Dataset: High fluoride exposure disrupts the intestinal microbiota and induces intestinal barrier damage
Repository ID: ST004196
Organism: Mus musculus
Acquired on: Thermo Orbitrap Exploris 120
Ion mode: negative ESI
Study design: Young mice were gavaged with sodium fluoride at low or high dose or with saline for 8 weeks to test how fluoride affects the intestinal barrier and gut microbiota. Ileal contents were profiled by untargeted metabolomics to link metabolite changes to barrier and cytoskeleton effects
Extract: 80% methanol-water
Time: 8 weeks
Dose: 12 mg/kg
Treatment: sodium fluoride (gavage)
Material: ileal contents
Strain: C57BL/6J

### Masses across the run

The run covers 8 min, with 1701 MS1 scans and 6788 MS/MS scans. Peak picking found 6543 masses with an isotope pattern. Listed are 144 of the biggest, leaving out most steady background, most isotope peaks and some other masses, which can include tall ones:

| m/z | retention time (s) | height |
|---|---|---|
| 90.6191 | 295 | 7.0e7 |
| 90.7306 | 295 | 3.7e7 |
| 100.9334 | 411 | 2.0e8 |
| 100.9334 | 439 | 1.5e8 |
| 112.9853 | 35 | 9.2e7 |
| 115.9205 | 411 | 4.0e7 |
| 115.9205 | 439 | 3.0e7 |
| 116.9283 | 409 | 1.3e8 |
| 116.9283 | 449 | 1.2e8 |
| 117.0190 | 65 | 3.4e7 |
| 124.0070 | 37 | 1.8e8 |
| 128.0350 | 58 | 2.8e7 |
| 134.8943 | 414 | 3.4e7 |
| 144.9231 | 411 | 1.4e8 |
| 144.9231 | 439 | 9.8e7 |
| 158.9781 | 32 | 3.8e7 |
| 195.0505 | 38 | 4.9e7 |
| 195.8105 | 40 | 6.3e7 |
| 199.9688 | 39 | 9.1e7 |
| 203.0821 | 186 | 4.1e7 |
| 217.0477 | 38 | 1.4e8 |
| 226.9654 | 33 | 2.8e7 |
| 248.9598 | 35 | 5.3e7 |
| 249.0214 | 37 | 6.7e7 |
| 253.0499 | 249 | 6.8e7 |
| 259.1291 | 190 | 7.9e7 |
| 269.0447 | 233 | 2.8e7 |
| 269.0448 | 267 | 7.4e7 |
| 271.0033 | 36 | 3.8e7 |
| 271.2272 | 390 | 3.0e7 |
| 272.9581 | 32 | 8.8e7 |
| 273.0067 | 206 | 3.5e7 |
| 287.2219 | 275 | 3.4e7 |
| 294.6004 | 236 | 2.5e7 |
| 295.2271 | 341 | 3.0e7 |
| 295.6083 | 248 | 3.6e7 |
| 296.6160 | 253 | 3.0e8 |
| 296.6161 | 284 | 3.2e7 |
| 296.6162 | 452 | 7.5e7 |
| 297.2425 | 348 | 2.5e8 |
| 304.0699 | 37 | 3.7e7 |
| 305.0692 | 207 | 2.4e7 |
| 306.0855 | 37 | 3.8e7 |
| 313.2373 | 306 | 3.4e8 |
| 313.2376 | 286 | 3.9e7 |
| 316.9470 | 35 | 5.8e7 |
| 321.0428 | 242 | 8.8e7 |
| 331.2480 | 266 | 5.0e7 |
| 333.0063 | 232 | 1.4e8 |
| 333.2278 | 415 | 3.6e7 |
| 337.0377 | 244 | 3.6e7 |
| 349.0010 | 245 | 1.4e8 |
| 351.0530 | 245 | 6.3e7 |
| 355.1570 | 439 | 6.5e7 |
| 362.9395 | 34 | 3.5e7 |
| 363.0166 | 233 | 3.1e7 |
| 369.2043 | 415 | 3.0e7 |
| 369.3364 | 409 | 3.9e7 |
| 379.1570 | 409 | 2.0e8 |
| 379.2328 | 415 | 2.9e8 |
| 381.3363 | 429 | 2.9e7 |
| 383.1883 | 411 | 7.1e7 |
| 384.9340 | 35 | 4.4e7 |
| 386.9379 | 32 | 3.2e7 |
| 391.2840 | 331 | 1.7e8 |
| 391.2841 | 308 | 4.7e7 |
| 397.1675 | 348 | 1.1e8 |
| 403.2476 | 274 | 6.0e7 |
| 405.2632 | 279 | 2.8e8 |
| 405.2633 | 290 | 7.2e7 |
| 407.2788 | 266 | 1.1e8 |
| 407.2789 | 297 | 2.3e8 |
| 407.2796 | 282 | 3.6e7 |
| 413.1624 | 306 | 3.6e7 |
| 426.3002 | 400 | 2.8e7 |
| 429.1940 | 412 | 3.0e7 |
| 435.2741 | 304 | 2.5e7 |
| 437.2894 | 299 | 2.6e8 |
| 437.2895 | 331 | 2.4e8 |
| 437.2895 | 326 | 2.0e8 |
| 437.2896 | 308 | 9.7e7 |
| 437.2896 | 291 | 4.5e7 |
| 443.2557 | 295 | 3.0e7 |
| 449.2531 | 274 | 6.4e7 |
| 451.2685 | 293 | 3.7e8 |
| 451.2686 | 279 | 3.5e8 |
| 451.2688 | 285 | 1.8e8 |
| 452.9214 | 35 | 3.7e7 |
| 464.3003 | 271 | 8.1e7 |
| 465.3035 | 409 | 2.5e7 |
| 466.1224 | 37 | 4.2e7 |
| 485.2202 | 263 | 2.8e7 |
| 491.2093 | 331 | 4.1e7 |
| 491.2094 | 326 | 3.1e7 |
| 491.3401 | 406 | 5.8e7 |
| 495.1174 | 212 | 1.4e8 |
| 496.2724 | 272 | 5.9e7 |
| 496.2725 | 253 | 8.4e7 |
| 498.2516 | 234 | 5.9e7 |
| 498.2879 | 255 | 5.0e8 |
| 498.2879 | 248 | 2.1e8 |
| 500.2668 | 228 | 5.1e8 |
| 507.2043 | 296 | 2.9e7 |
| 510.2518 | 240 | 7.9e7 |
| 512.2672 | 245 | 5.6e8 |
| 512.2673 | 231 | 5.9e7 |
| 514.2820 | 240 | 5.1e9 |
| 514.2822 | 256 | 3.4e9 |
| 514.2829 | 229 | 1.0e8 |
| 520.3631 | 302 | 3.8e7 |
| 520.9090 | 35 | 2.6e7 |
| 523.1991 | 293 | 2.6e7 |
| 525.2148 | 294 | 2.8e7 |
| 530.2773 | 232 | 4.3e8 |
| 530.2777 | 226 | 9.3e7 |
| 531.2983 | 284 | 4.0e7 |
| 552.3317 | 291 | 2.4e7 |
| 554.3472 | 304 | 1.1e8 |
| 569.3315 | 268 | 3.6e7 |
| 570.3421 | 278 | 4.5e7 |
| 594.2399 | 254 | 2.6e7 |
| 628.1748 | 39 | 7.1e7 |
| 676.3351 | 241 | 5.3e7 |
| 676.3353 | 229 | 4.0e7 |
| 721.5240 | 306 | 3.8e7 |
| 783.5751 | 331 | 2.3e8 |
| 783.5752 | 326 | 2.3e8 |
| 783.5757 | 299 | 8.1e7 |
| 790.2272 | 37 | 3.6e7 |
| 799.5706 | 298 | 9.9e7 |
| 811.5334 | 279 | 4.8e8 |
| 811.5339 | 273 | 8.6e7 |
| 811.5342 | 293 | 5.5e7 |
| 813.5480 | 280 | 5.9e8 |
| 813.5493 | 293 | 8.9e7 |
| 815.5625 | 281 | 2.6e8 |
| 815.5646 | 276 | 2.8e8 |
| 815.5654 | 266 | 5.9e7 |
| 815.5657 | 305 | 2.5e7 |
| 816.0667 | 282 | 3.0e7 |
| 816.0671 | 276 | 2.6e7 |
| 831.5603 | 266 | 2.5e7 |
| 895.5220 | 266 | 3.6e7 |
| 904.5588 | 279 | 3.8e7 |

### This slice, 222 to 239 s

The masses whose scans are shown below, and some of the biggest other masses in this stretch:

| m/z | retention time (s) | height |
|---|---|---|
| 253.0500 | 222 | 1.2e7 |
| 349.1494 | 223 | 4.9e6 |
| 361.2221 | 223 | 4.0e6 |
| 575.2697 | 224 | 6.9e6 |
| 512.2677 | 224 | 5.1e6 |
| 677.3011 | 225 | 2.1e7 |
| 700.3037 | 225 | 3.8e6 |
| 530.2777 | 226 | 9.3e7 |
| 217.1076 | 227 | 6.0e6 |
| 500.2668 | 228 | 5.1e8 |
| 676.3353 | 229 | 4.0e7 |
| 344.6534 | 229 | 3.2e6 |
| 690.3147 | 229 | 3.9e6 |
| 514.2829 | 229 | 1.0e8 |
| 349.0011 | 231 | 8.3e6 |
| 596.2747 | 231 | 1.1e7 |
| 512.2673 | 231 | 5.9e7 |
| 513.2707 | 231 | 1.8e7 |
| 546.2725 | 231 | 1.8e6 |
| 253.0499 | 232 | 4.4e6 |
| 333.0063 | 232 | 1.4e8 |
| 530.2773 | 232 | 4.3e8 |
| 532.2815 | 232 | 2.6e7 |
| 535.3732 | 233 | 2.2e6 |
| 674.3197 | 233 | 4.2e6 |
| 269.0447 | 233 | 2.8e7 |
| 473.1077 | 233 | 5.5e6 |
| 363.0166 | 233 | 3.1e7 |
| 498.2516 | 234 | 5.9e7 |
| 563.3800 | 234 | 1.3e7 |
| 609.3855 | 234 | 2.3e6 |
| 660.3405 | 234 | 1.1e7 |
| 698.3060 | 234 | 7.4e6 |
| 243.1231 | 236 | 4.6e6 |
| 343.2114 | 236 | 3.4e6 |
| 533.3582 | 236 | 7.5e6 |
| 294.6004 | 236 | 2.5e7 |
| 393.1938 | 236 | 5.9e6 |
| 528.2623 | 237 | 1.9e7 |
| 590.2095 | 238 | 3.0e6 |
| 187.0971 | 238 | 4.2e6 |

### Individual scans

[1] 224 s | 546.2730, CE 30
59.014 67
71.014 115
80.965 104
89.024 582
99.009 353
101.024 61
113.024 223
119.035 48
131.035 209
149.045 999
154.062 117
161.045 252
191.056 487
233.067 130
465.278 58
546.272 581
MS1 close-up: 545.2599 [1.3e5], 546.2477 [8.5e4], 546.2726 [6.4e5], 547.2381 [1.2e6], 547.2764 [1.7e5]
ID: Tentative composition C26H44NO9S-. Another ion of the same compound would help confirm this. (p = 0.57).
Assigned peaks:
546.272 precursor
233.067 C9H13O7-
191.056 C7H11O6-
161.045 C6H9O5-
149.045 C5H9O5-
131.035 C5H7O4-
119.035 C4H7O4-
113.024 C5H5O3-
101.024 C4H5O3-
99.009 C4H3O3-
89.024 C3H5O3-
80.965 HO3S-
71.014 C3H3O2-
59.014 C2H3O2-

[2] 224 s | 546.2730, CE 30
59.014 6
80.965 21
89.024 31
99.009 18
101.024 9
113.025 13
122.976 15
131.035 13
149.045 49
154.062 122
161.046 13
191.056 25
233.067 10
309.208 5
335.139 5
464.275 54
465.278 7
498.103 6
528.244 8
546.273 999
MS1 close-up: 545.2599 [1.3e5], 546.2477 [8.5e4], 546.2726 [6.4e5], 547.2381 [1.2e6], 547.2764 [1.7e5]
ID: Tentative composition C26H44NO9S-. Another ion of the same compound would help confirm this. (p = 0.60).
Assigned peaks:
546.273 precursor
233.067 C9H13O7-
191.056 C7H11O6-
161.046 C6H9O5-
149.045 C5H9O5-
131.035 C5H7O4-
122.976 C2H3O4S-
113.025 C5H5O3-
101.024 C4H5O3-
99.009 C4H3O3-
89.024 C3H5O3-
80.965 HO3S-
59.014 C2H3O2-

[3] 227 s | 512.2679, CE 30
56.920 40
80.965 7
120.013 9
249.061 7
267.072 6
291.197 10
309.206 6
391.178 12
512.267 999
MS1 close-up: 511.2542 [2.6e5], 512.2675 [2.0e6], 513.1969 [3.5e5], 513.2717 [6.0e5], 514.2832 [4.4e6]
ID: Tentative composition C26H42NO7S-. (p = 0.76). Likely class: Steroids and steroid derivatives. Another ion of the same compound would help confirm this.
Assigned peaks:
512.267 precursor
391.178 C18H31O7S-
309.206 C18H29O4-
291.197 C18H27O3-
267.072 C16H13NOS-•
249.061 C16H11NS-•
120.013 C3H6NO2S-
80.965 HO3S-

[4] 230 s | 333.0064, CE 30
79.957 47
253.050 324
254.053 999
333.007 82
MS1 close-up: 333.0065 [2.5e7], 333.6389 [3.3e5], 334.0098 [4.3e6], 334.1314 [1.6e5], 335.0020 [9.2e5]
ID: Tentative composition C15H9O7S-. A better scan would help confirm this. Much of the strong signal is not assigned to this ion.

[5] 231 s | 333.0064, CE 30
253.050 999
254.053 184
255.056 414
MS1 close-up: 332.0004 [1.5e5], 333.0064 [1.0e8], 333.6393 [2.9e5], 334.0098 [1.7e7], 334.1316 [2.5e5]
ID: Ion C15H9O7S-, likely [M-H]- of C15H10O7S; structure open. (p = 0.84).
Assigned peaks:
253.050 C15H9O4- (SO3 lost)
Ranked candidates for C15H10O7S [M-H]-:
Daidzein 4'-sulfate, O=c1c(-c2ccc(OS(=O)(=O)O)cc2)coc2cc(O)ccc12, p=5%
(8-hydroxy-4-oxo-2-phenylchromen-7-yl) hydrogen sulfate, O=c1cc(-c2ccccc2)oc2c(O)c(OS(=O)(=O)O)ccc12, p=5%
O=c1cc(-c2ccc(OS(=O)(=O)O)c(O)c2)oc2ccccc12 (in silico), p=3%
other, p=87%

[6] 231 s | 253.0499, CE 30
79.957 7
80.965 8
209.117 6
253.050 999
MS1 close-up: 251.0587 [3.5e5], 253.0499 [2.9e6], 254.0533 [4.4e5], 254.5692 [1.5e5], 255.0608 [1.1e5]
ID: Comes out with scan 5, which has this ion among its fragments, so it may be a piece formed before the scan. Going by this scan only: Tentative composition C15H9O4-. A better scan would help confirm this.

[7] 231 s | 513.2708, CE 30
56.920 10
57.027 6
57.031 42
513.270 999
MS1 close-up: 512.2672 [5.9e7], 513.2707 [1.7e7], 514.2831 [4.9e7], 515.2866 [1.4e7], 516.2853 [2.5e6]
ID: Tentative composition C26H41O10-. Another ion of the same compound would help confirm this.

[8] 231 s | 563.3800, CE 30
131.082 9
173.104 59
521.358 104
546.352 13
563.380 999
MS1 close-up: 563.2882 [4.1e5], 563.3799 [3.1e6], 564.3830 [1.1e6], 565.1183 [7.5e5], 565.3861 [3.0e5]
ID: Likely Arg-CA, CC(CCC(=O)NC(CCCNC(=N)N)C(=O)O)C1CCC2C3C(O)CC4CC(O)CCC4(C)C3CC(O)C12C or a close isomer (C30H52N4O6, [M-H]-). (p = 0.88). Likely class: Steroids and steroid derivatives.
Assigned peaks:
563.380 precursor
546.352 C30H48N3O6- (NH3 lost)
521.358 C29H49N2O6- (CH2N2 lost)
173.104 C6H13N4O2-
131.082 C5H11N2O2-

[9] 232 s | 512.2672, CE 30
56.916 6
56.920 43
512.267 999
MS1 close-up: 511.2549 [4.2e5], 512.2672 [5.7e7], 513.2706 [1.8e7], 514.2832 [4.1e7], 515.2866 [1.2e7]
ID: Tentative composition C26H42NO7S-. Another ion of the same compound would help confirm this.

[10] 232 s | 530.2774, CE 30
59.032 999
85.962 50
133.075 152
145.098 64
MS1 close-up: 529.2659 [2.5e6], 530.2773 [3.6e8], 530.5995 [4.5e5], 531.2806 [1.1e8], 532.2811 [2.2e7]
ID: Tentative composition C26H44NO8S-. A better scan would help confirm this. Much of the strong signal is not assigned to this ion.

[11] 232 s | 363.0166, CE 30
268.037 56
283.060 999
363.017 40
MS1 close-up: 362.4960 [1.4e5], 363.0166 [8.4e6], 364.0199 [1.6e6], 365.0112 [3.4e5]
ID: Tentative composition C16H11O8S-. (p = 0.54).
Assigned peaks:
363.017 precursor
283.060 C16H11O5- (SO3 lost)

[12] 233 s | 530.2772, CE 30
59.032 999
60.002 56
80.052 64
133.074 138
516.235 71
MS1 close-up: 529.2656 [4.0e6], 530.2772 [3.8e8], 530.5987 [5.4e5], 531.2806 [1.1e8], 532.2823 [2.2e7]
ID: Tentative composition C26H44NO8S-. A better scan would help confirm this. Much of the strong signal is not assigned to this ion.

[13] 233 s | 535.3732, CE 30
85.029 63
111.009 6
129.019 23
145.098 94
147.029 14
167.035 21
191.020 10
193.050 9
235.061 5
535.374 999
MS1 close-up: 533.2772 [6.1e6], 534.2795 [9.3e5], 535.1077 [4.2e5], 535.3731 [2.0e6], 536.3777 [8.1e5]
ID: Ion C30H51N2O6-, likely [M-H]- of C30H52N2O6; structure open. A better scan would help confirm this. (p = 0.71).
Assigned peaks:
535.374 precursor
235.061 C12H11O5-
193.050 C10H9O4-
167.035 C8H7O4-
147.029 C5H7O5-
145.098 C6H13N2O2-
129.019 C5H5O4-
111.009 C5H3O3-
85.029 C4H5O2-
Ranked candidates for C30H52N2O6 [M-H]-:
CC(CCC(=O)NCCCCC(N)C(=O)O)C1CCC2C3C(O)CC4CC(O)CCC4(C)C3CC(O)C12C (in silico), p=9%
Lys-CA, CC(CCC(=O)NC(CCCCN)C(=O)O)C1CCC2C3C(O)CC4CC(O)CCC4(C)C3CC(O)C12C, p=8%
other, p=83%

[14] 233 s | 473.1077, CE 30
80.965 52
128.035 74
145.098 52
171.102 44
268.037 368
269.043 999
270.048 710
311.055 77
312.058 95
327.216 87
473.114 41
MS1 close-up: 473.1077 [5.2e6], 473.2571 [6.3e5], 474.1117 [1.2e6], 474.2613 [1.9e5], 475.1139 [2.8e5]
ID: Tentative composition C23H21O11-. The call may need more than this one scan.

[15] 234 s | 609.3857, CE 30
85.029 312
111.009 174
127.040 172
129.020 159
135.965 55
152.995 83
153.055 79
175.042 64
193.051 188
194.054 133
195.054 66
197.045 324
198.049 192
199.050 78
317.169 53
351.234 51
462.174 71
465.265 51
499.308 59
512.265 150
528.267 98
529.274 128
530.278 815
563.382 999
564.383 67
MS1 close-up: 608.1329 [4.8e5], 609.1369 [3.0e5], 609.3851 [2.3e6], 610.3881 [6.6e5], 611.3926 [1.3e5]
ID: Appears at about the same time as scan 8, and the two masses fit one molecule, C30H52N4O6, as [M-H]- there and [M+HCOO]- here. That would make the ion C31H53N4O8-.
Assigned peaks:
563.382 C30H51N4O6- (CH2O2 lost)
465.265 C29H37O5-
197.045 C9H9O5-
153.055 C8H9O3-
127.040 C6H7O3-
111.009 C5H3O3-
85.029 C4H5O2-

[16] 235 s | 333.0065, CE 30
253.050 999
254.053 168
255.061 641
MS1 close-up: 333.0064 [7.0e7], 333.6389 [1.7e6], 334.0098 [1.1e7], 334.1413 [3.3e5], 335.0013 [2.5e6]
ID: Ion C15H9O7S-, likely [M-H]- of C15H10O7S; structure open. (p = 0.84).
Assigned peaks:
253.050 C15H9O4- (SO3 lost)
Ranked candidates for C15H10O7S [M-H]-:
Daidzein 4'-sulfate, O=c1c(-c2ccc(OS(=O)(=O)O)cc2)coc2cc(O)ccc12, p=5%
(8-hydroxy-4-oxo-2-phenylchromen-7-yl) hydrogen sulfate, O=c1cc(-c2ccccc2)oc2c(O)c(OS(=O)(=O)O)ccc12, p=5%
O=c1cc(-c2ccc(OS(=O)(=O)O)c(O)c2)oc2ccccc12 (in silico), p=3%
other, p=87%

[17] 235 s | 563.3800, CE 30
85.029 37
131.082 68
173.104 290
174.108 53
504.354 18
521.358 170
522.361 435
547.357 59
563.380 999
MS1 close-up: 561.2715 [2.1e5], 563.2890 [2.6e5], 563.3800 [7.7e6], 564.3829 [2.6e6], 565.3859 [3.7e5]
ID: Composition C30H51N4O6-; not identified further.

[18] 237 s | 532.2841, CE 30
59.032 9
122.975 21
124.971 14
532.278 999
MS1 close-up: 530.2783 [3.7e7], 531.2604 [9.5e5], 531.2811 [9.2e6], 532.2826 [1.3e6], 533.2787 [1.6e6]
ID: Tentative composition C26H44NO8S-. What was isolated is the M+2 isotope of that ion. (p = 0.56)

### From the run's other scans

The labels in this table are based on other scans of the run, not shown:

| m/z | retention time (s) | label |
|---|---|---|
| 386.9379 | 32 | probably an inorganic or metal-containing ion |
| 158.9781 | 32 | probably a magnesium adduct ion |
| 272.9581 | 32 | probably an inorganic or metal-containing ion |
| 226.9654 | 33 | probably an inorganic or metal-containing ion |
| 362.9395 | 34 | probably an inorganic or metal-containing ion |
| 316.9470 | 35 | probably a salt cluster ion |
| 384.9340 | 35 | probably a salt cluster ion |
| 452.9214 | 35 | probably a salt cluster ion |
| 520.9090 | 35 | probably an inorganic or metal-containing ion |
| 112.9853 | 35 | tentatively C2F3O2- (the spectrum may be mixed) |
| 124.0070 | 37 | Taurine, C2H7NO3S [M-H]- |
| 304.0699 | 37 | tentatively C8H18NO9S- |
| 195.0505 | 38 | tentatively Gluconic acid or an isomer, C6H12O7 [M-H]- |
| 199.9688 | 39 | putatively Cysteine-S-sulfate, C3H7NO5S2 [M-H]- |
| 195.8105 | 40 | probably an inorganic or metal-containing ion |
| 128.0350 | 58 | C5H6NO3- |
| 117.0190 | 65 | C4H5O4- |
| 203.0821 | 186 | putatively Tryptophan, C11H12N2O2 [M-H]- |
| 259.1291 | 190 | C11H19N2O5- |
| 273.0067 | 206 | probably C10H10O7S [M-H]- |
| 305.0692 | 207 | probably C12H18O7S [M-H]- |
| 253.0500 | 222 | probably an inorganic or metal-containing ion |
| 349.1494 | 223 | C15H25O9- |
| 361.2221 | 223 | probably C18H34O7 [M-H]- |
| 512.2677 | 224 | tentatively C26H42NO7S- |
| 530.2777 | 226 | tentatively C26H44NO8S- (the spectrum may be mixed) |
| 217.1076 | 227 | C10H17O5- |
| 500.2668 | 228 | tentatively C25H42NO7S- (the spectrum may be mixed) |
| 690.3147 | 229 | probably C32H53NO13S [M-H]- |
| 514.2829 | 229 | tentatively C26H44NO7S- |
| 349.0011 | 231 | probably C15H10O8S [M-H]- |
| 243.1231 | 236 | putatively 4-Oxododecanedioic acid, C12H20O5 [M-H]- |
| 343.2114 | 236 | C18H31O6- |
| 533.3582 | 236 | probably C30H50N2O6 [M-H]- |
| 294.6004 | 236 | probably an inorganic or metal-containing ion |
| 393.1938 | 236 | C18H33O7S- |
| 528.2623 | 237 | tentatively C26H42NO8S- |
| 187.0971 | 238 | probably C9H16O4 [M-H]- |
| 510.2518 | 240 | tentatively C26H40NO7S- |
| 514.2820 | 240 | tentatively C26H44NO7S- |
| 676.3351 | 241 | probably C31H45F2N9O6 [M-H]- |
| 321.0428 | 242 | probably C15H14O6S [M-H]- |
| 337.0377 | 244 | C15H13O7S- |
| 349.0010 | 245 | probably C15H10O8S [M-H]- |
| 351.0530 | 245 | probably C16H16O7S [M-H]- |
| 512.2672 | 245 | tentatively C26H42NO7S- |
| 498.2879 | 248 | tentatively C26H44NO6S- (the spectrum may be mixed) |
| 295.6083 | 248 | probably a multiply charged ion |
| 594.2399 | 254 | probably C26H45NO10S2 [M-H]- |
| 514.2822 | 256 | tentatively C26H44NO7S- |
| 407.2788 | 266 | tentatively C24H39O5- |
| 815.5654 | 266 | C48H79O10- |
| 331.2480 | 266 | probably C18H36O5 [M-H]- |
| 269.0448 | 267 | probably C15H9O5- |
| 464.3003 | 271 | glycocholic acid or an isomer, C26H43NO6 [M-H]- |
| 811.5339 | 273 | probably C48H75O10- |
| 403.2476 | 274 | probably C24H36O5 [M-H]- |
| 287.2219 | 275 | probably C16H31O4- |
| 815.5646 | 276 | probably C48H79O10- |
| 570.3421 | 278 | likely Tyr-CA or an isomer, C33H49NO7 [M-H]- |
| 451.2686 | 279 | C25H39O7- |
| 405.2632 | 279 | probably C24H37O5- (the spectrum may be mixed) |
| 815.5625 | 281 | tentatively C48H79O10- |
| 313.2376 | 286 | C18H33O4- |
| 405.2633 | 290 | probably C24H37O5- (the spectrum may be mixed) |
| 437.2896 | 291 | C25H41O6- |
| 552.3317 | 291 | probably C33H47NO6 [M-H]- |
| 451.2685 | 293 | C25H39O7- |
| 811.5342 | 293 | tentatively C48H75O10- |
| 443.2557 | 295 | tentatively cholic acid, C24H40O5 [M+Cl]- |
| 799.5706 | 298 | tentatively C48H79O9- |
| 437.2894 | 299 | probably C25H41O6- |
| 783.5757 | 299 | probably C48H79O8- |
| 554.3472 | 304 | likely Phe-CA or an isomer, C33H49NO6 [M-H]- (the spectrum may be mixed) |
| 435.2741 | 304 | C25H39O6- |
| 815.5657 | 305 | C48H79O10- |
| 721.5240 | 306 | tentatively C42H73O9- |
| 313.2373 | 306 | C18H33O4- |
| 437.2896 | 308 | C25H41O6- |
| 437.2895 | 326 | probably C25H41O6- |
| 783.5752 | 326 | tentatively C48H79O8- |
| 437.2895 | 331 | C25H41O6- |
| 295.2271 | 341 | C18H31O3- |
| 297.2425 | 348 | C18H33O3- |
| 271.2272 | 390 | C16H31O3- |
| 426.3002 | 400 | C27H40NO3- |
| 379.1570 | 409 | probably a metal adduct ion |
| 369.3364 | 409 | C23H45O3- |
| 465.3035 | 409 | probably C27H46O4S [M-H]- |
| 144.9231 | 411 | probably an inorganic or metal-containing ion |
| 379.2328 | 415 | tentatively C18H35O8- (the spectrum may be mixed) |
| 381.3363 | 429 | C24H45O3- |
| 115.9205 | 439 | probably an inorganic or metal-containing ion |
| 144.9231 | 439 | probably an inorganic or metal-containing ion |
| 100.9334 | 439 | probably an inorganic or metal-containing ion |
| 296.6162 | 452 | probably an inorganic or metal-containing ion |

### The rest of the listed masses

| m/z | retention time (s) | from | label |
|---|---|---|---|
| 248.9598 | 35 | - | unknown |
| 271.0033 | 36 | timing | probably [2M+Na-2H]- of the molecule that gives 124.0070 (Taurine) |
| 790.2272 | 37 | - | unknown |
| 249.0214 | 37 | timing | probably [2M-H]- of the molecule that gives 124.0070 (Taurine) |
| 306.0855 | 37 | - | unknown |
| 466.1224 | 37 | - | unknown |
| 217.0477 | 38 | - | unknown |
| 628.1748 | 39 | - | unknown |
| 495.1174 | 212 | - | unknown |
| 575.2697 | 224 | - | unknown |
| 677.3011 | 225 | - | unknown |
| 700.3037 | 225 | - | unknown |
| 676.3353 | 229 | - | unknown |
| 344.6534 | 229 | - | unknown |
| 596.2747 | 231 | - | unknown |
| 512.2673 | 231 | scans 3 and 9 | tentatively C26H42NO7S- |
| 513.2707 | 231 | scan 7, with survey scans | probably an isotope peak of 512.2673, and not the ion that its scan alone suggests |
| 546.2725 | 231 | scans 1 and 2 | tentatively C26H44NO9S- |
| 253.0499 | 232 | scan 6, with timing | C15H9O4-, probably an in-source fragment of the molecule that gives 333.0063 (C15H10O7S) |
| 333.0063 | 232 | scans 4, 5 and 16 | probably C15H10O7S [M-H]- |
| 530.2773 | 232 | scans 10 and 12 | tentatively C26H44NO8S- (the spectrum may be mixed) |
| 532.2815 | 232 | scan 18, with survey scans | probably an isotope peak of 530.2773 |
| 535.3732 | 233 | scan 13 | probably C30H52N2O6 [M-H]- |
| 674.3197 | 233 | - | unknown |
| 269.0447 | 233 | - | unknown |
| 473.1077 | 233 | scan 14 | tentatively C23H21O11- |
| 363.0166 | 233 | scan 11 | tentatively C16H11O8S- |
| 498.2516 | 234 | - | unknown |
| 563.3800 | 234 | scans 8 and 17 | likely Arg-CA or an isomer, C30H52N4O6 [M-H]- |
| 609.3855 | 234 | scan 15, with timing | probably [M+HCOO]- of the molecule that gives 563.3800 (likely Arg-CA or an isomer) |
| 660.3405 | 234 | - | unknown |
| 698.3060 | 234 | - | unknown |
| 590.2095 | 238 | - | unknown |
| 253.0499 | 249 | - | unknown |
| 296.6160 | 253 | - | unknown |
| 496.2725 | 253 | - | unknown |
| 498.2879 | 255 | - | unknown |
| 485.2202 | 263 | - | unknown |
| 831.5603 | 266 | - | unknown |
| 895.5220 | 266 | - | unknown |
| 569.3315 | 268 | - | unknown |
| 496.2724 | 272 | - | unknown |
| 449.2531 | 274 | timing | probably [M+HCOO]- of the molecule that gives 403.2476 (C24H36O5) |
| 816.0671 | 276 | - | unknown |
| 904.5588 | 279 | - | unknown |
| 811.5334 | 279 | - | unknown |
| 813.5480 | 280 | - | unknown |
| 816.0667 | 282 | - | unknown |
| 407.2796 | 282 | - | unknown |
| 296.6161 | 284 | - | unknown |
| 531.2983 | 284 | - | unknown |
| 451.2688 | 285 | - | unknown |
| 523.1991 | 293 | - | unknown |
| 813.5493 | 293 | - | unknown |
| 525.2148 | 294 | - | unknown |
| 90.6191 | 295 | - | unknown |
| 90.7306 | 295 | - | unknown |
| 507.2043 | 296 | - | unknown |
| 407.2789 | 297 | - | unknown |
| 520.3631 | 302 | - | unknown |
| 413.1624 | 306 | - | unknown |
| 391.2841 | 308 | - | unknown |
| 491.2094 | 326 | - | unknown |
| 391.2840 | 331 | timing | probably [M-H]- of the molecule that gives 437.2895 (C24H40O4) |
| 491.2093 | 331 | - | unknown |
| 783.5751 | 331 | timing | probably [2M-H]- of the molecule that gives 437.2895 (C24H40O4) |
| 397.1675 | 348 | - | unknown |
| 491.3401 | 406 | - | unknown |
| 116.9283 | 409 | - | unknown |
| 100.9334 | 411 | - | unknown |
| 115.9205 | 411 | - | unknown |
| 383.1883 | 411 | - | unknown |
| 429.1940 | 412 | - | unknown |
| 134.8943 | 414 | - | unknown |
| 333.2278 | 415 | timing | probably [M-H]- of the molecule that gives 379.2328 (tentatively C17H34O6) |
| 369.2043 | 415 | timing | probably [M+Cl]- of the molecule that gives 379.2328 (tentatively C17H34O6) |
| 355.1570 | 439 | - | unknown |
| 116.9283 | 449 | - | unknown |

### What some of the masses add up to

- At 37 s, 3 masses probably come from one molecule, Taurine (C2H7NO3S): 124.0070 [M-H]-, 249.0214 [2M-H]- and 271.0033 [2M+Na-2H]-.
- At 232 s, 2 masses probably come from one molecule, C15H10O7S: 333.0063 [M-H]- and 253.0499 fragment.
- At 234 s, 2 masses probably come from one molecule, likely Arg-CA or an isomer (C30H52N4O6): 563.3800 [M-H]- and 609.3855 [M+HCOO]-.
- At 274 s, 2 masses probably come from one molecule, C24H36O5: 403.2476 [M-H]- and 449.2531 [M+HCOO]-.
- At 331 s, 3 masses probably come from one molecule, C24H40O4: 437.2895 [M+HCOO]-, 391.2840 [M-H]- and 783.5751 [2M-H]-.
- At 415 s, 3 masses probably come from one molecule, C17H34O6: 379.2328 [M+HCOO]-, 333.2278 [M-H]- and 369.2043 [M+Cl]-.